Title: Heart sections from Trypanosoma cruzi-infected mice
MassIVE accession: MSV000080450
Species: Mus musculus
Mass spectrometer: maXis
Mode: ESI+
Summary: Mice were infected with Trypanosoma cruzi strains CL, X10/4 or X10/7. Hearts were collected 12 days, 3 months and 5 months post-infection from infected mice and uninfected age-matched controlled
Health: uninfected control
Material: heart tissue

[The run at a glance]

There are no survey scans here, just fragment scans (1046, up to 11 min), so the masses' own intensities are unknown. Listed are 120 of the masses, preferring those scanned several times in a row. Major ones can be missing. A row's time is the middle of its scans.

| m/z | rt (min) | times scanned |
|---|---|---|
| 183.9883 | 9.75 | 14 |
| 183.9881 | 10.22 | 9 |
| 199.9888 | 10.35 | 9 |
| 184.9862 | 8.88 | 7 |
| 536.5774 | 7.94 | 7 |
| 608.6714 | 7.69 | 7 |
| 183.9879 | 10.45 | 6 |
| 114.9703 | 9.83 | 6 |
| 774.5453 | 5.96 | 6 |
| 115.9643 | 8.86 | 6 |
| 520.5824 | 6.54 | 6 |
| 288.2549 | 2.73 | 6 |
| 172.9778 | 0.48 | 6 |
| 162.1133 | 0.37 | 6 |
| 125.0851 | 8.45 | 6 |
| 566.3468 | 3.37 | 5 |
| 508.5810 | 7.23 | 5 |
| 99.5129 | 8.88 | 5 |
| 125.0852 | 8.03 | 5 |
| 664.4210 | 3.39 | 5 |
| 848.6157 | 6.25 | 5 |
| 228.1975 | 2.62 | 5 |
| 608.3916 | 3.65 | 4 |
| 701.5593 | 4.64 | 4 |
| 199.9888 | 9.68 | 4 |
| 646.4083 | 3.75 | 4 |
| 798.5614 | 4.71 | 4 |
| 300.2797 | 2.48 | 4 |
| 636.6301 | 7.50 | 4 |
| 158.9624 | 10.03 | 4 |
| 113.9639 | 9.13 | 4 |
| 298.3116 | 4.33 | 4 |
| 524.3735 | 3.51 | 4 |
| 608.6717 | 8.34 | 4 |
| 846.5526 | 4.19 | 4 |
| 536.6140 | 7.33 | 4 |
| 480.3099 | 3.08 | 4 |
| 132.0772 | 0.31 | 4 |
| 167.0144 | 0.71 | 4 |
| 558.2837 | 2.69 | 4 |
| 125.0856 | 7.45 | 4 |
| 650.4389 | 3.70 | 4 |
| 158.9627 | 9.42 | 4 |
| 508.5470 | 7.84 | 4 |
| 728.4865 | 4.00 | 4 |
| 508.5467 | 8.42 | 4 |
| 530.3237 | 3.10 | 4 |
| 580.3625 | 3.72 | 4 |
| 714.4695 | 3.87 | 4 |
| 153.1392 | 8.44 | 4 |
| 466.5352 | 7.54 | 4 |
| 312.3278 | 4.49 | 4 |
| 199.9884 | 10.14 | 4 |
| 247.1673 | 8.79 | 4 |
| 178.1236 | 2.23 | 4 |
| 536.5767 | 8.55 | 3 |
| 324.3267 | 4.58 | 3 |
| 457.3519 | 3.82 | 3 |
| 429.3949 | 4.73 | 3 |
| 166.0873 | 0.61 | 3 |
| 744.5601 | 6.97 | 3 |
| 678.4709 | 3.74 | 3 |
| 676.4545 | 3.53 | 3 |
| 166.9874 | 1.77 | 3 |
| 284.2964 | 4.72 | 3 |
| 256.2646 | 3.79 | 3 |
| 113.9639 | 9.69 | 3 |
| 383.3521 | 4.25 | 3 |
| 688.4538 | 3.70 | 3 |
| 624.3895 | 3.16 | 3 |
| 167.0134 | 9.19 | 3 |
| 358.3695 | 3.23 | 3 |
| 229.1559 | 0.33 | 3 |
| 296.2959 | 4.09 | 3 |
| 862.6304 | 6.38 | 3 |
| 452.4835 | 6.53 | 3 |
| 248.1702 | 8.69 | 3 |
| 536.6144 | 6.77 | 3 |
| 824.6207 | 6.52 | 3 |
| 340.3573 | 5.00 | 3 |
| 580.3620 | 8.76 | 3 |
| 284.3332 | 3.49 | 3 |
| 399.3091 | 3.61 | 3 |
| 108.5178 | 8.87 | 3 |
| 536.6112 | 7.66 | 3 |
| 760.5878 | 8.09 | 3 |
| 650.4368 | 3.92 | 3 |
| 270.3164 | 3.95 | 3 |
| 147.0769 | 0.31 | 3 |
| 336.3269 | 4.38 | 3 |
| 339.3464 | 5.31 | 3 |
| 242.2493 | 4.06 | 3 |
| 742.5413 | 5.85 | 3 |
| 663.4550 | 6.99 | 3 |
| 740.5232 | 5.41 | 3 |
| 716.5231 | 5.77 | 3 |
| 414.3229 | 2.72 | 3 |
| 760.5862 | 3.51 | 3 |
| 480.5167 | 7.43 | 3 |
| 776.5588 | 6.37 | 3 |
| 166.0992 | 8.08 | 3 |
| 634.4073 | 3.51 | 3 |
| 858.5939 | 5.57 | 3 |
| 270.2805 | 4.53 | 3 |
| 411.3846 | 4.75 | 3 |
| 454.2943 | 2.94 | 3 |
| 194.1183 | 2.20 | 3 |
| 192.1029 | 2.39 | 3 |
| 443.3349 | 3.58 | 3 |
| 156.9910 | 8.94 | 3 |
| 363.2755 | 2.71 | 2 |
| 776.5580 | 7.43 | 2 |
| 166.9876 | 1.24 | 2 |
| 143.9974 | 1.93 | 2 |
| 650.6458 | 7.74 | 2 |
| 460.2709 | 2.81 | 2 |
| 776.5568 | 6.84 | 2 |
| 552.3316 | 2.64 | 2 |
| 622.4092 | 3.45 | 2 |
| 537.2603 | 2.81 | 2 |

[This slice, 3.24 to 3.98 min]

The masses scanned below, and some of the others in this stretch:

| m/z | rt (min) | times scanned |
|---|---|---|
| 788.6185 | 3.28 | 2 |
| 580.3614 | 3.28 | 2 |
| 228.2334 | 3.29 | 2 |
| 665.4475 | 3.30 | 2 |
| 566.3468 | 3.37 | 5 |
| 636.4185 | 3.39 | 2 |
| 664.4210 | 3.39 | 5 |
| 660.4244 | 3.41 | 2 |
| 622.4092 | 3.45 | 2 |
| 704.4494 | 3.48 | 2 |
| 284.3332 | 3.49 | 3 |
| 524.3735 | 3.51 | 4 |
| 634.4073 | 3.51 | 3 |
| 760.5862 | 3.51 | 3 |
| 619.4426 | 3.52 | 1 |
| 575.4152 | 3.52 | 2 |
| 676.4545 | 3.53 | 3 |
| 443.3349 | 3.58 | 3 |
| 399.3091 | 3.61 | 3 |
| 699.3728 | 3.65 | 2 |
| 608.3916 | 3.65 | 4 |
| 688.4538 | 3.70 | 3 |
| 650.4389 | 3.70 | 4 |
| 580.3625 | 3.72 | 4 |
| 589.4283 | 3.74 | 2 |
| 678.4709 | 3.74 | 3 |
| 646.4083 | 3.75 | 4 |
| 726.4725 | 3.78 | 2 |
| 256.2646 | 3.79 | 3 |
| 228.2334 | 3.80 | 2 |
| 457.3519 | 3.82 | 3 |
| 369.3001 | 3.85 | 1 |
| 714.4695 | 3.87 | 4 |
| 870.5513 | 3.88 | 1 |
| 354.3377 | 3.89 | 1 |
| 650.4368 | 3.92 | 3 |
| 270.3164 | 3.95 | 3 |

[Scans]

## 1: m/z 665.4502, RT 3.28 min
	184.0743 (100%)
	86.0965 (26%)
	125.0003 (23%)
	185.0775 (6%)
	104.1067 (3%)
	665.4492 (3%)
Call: Ion formula C33H66N2O9P+; adduct and structure open. Confidence 0.97.
Fragment ions: m/z 665.4492 C33H66N2O9P+ (precursor); m/z 86.0965 C5H12N+

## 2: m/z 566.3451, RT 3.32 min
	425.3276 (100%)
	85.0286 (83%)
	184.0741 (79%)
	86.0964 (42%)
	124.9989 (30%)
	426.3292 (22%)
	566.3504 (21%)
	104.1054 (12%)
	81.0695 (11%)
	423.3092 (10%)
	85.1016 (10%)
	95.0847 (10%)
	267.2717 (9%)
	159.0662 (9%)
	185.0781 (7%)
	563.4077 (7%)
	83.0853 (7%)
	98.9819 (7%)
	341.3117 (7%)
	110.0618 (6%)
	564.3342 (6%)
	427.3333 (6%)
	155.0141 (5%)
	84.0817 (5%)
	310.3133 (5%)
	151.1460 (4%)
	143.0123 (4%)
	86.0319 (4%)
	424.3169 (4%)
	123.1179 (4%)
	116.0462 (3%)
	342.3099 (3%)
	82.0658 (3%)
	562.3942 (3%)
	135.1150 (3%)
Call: Ion formula C27H53NO9P+; adduct and structure open. Confidence 0.95. Likely class: Glycerophospholipids.
Fragment ions: m/z 566.3504 C27H53NO9P+ (precursor); m/z 425.3276 C25H45O5+; m/z 423.3092 C25H43O5+; m/z 310.3133 C20H40NO+; m/z 159.0662 C7H11O4+; m/z 95.0847 C7H11+; m/z 86.0964 C5H12N+; m/z 85.1016 C6H13+; m/z 85.0286 C4H5O2+; m/z 84.0817 C5H10N+; m/z 83.0853 C6H11+; m/z 81.0695 C6H9+

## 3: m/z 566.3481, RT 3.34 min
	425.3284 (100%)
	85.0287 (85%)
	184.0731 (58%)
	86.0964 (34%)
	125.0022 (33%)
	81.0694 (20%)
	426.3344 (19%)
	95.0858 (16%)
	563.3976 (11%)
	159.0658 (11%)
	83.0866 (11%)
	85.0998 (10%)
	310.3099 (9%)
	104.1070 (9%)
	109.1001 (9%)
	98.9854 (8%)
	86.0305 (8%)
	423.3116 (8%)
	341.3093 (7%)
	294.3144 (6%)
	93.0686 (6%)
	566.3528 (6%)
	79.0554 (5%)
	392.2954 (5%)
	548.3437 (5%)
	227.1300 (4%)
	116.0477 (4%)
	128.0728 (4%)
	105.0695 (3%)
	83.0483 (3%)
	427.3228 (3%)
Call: Ion formula C27H53NO9P+; adduct and structure open. Confidence 0.95.
Fragment ions: m/z 425.3284 C25H45O5+; m/z 423.3116 C25H43O5+; m/z 392.2954 C20H43NO4P+; m/z 310.3099 C20H40NO+; m/z 294.3144 C20H40N+; m/z 159.0658 C7H11O4+; m/z 109.1001 C8H13+; m/z 104.1070 C5H14NO+; m/z 98.9854 H4O4P+; m/z 95.0858 C7H11+; m/z 93.0686 C7H9+; m/z 86.0964 C5H12N+; m/z 85.0998 C6H13+; m/z 85.0287 C4H5O2+; m/z 83.0866 C6H11+; m/z 81.0694 C6H9+; m/z 79.0554 C6H7+

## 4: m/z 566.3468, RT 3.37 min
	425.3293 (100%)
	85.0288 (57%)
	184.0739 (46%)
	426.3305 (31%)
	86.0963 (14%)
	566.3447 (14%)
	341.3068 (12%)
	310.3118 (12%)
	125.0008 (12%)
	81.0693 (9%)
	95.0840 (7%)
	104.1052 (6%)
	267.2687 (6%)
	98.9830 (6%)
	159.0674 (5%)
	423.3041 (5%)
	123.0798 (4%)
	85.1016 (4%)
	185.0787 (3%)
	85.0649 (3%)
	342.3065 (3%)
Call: Ion formula C27H53NO9P+; adduct and structure open. Confidence 0.95.
Fragment ions: m/z 566.3447 C27H53NO9P+ (precursor); m/z 425.3293 C25H45O5+; m/z 423.3041 C25H44O3P+; m/z 341.3068 C21H41O3+; m/z 310.3118 C20H40NO+; m/z 267.2687 C18H35O+; m/z 98.9830 H4O4P+; m/z 86.0963 C5H12N+; m/z 85.0288 C4H5O2+; m/z 81.0693 C6H9+

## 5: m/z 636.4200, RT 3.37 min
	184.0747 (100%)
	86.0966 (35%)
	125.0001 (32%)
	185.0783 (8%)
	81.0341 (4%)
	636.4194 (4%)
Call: Ion formula C32H63NO9P+; adduct and structure open. Confidence 0.99. Likely class: Glycerophospholipids.
Fragment ions: m/z 636.4194 C32H63NO9P+ (precursor); m/z 86.0966 C5H12N+; m/z 81.0341 C5H5O+

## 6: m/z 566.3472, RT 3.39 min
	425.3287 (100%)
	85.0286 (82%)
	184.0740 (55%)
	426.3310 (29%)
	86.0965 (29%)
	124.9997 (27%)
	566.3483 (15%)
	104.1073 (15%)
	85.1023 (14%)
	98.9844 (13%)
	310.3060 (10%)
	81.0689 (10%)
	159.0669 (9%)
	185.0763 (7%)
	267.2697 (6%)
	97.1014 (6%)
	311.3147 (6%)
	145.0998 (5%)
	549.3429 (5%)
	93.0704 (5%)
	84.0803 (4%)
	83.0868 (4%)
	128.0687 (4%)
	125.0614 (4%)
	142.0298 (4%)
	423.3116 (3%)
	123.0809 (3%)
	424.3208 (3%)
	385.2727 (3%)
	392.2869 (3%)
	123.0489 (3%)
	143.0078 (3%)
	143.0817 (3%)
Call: Ion formula C27H53NO9P+; adduct and structure open. Confidence 0.95.
Fragment ions: m/z 566.3483 C27H53NO9P+ (precursor); m/z 425.3287 C25H45O5+; m/z 267.2697 C18H35O+; m/z 145.0998 C11H13+; m/z 104.1073 C5H14NO+; m/z 98.9844 H4O4P+; m/z 97.1014 C7H13+; m/z 93.0704 C7H9+; m/z 86.0965 C5H12N+; m/z 85.1023 C6H13+; m/z 85.0286 C4H5O2+; m/z 84.0803 C5H10N+; m/z 83.0868 C6H11+; m/z 81.0689 C6H9+

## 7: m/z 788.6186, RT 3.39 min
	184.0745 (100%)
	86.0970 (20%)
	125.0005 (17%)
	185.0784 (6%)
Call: [M+H]+ of PC 36:1, C44H86NO8P (rule-based lipid annotation).
Fragment ions: m/z 86.0970 C5H12N+

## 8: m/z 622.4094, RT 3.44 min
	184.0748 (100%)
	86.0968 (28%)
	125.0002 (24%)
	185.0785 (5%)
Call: Likely formula C31H61NO9P ([M]+, ion C31H61NO9P+). Confidence 0.96.
Fragment ions: m/z 86.0968 C5H12N+

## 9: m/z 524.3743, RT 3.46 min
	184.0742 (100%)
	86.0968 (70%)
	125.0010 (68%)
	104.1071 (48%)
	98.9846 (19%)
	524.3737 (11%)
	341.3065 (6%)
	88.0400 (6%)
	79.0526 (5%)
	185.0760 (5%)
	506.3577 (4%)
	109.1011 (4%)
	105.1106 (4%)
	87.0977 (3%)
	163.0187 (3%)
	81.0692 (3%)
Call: Ion formula C26H55NO7P+; adduct and structure open. Confidence 1.00.
Fragment ions: m/z 524.3737 C26H55NO7P+ (precursor); m/z 341.3065 C21H41O3+; m/z 104.1071 C5H14NO+; m/z 98.9846 H4O4P+; m/z 88.0400 C3H6NO2+; m/z 86.0968 C5H12N+

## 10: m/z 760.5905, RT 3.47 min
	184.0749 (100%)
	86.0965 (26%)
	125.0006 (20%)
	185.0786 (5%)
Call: Likely formula C42H82NO8P ([M+H]+, ion C42H83NO8P+). Confidence 0.95.
Fragment ions: m/z 86.0965 C5H12N+

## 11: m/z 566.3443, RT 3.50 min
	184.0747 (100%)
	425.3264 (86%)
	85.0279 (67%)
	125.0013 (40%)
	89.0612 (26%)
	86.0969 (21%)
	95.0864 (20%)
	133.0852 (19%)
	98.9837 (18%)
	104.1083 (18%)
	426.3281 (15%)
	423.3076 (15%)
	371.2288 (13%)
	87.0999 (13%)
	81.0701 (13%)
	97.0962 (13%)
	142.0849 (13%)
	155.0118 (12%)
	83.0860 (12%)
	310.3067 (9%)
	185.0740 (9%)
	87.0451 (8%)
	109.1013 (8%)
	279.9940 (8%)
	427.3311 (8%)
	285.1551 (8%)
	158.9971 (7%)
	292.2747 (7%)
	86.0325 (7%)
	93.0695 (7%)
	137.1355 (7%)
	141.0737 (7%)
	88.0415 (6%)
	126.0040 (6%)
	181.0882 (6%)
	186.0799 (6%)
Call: Ion formula C27H53NO9P+; adduct and structure open. Confidence 0.95.
Fragment ions: m/z 425.3264 C25H45O5+; m/z 423.3076 C25H43O5+; m/z 142.0849 C7H12NO2+; m/z 133.0852 C6H13O3+; m/z 109.1013 C8H13+; m/z 104.1083 C5H14NO+; m/z 98.9837 H4O4P+; m/z 95.0864 C7H11+; m/z 93.0695 C7H9+; m/z 89.0612 C4H9O2+; m/z 87.0451 C4H7O2+; m/z 86.0969 C5H12N+; m/z 85.0279 C4H5O2+; m/z 83.0860 C6H11+; m/z 81.0701 C6H9+

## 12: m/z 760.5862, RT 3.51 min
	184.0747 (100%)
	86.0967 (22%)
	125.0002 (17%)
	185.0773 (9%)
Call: Level 3: PC 34:1 | C42H82NO8P | [M+H]+.
Fragment ions: m/z 86.0967 C5H12N+

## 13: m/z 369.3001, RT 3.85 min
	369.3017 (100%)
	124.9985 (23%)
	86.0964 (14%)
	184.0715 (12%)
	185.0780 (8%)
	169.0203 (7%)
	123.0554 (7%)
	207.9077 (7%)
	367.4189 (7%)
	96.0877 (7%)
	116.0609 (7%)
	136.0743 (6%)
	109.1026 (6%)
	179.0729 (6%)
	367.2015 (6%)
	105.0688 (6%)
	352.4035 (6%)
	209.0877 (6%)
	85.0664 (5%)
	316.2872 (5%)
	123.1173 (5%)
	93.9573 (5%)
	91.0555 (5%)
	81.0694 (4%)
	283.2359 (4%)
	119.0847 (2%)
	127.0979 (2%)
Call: By mass alone: 123.1173 C9H15+, 109.1026 C8H13+, 86.0964 C5H12N+, 85.0664 C5H9O+. No formula scored well. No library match.

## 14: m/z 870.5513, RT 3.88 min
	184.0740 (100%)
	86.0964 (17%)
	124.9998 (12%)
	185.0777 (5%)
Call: Ion formula probably C46H81NO12P+. Confidence 0.76. Likely class: Glycerophospholipids.
Structure candidates, most likely first: CCCCCC(O)C=CC1C(=O)CC(O)C1CCCCCCC(=O)OC(COC(=O)CCCCCCCCc1oc(CCC)c(C)c1C)COP(=O)(O)OCC[N+](C)(C)C as [M+H]+: 0.15; CCCCCC(O)C=CC1C(=O)CC(O)C1CCCCCCC(=O)OCC(COP(=O)(O)OCC[N+](C)(C)C)OC(=O)CCCCCCCCc1oc(CCC)c(C)c1C as [M+H]+: 0.08; CCC=CCC(C=CC1C2CC(OO2)C1CC=CCCCC(=O)OC(COC(=O)CCCCCCCC=CCCCCCCCC)COP(=O)([O-])OCC[N+](C)(C)C)OO as [M+H]+: 0.03; other: 0.74
Fragment ions: m/z 86.0964 C5H12N+

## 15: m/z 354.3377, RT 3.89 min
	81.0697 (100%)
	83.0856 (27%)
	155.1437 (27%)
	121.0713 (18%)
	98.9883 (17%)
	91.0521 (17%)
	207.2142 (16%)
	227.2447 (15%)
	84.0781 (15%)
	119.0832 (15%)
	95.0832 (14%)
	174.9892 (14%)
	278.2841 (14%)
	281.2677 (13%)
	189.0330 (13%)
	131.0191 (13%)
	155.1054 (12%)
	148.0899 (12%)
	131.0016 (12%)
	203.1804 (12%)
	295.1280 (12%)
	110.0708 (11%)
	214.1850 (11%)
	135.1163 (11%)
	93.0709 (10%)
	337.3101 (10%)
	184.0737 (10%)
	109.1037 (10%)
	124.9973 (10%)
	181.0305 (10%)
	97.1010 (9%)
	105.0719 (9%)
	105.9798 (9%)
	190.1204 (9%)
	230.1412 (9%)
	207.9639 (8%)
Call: Ion formula probably C22H44NO2+. Much of the strong signal is not assigned to this ion.

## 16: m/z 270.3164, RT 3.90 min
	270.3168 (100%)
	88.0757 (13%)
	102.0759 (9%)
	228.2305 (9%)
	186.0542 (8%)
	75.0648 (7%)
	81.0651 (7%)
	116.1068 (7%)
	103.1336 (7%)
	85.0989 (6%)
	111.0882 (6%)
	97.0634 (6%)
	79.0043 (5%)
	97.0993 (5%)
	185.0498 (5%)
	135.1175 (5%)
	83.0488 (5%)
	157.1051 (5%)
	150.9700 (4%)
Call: Ion formula probably C18H40N+. This scan alone may not settle the call.

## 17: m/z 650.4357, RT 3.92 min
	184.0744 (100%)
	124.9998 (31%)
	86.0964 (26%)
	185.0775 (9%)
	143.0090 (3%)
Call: Tentatively the lipid PC 25:1;O (C33H65NO9P, [M]+). Confidence 0.68.
Fragment ions: m/z 86.0964 C5H12N+

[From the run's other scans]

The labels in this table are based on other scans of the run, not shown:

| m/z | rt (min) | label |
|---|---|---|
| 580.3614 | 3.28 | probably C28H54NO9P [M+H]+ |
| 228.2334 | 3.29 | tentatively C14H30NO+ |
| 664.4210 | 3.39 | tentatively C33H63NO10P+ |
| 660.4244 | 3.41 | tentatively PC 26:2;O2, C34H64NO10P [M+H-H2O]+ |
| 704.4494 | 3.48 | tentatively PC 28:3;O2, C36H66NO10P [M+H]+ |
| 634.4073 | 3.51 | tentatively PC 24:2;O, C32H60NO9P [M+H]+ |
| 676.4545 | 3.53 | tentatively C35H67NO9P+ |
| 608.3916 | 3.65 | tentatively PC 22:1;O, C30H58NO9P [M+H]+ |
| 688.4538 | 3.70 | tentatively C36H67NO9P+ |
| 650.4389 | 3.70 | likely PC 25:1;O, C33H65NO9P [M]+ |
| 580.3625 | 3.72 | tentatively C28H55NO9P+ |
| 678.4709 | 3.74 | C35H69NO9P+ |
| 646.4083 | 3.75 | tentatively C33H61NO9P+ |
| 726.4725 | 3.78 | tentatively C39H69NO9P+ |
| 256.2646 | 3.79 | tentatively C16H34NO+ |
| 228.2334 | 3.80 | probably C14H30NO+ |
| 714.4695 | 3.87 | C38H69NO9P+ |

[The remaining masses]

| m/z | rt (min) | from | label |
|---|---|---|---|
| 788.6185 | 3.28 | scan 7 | PC 36:1, C44H86NO8P [M+H]+ |
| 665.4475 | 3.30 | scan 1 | C33H66N2O9P+ |
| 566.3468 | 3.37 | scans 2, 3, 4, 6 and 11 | C27H53NO9P+ |
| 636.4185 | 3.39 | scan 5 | C32H63NO9P+ |
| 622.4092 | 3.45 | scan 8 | probably C31H61NO9P [M]+ |
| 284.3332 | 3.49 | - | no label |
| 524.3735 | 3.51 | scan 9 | C26H55NO7P+ |
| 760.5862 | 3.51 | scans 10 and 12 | PC 34:1, C42H82NO8P [M+H]+ |
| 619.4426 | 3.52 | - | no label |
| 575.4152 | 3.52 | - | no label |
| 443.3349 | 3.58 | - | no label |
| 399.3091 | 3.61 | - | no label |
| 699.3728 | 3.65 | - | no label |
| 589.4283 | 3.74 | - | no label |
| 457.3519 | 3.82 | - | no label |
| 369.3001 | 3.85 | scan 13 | no label |
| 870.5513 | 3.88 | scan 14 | tentatively C46H81NO12P+ |
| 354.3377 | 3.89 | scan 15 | tentatively C22H44NO2+ (the spectrum may be mixed) |
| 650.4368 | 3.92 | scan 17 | tentatively PC 25:1;O, C33H65NO9P [M]+ |
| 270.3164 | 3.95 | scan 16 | tentatively C18H40N+ |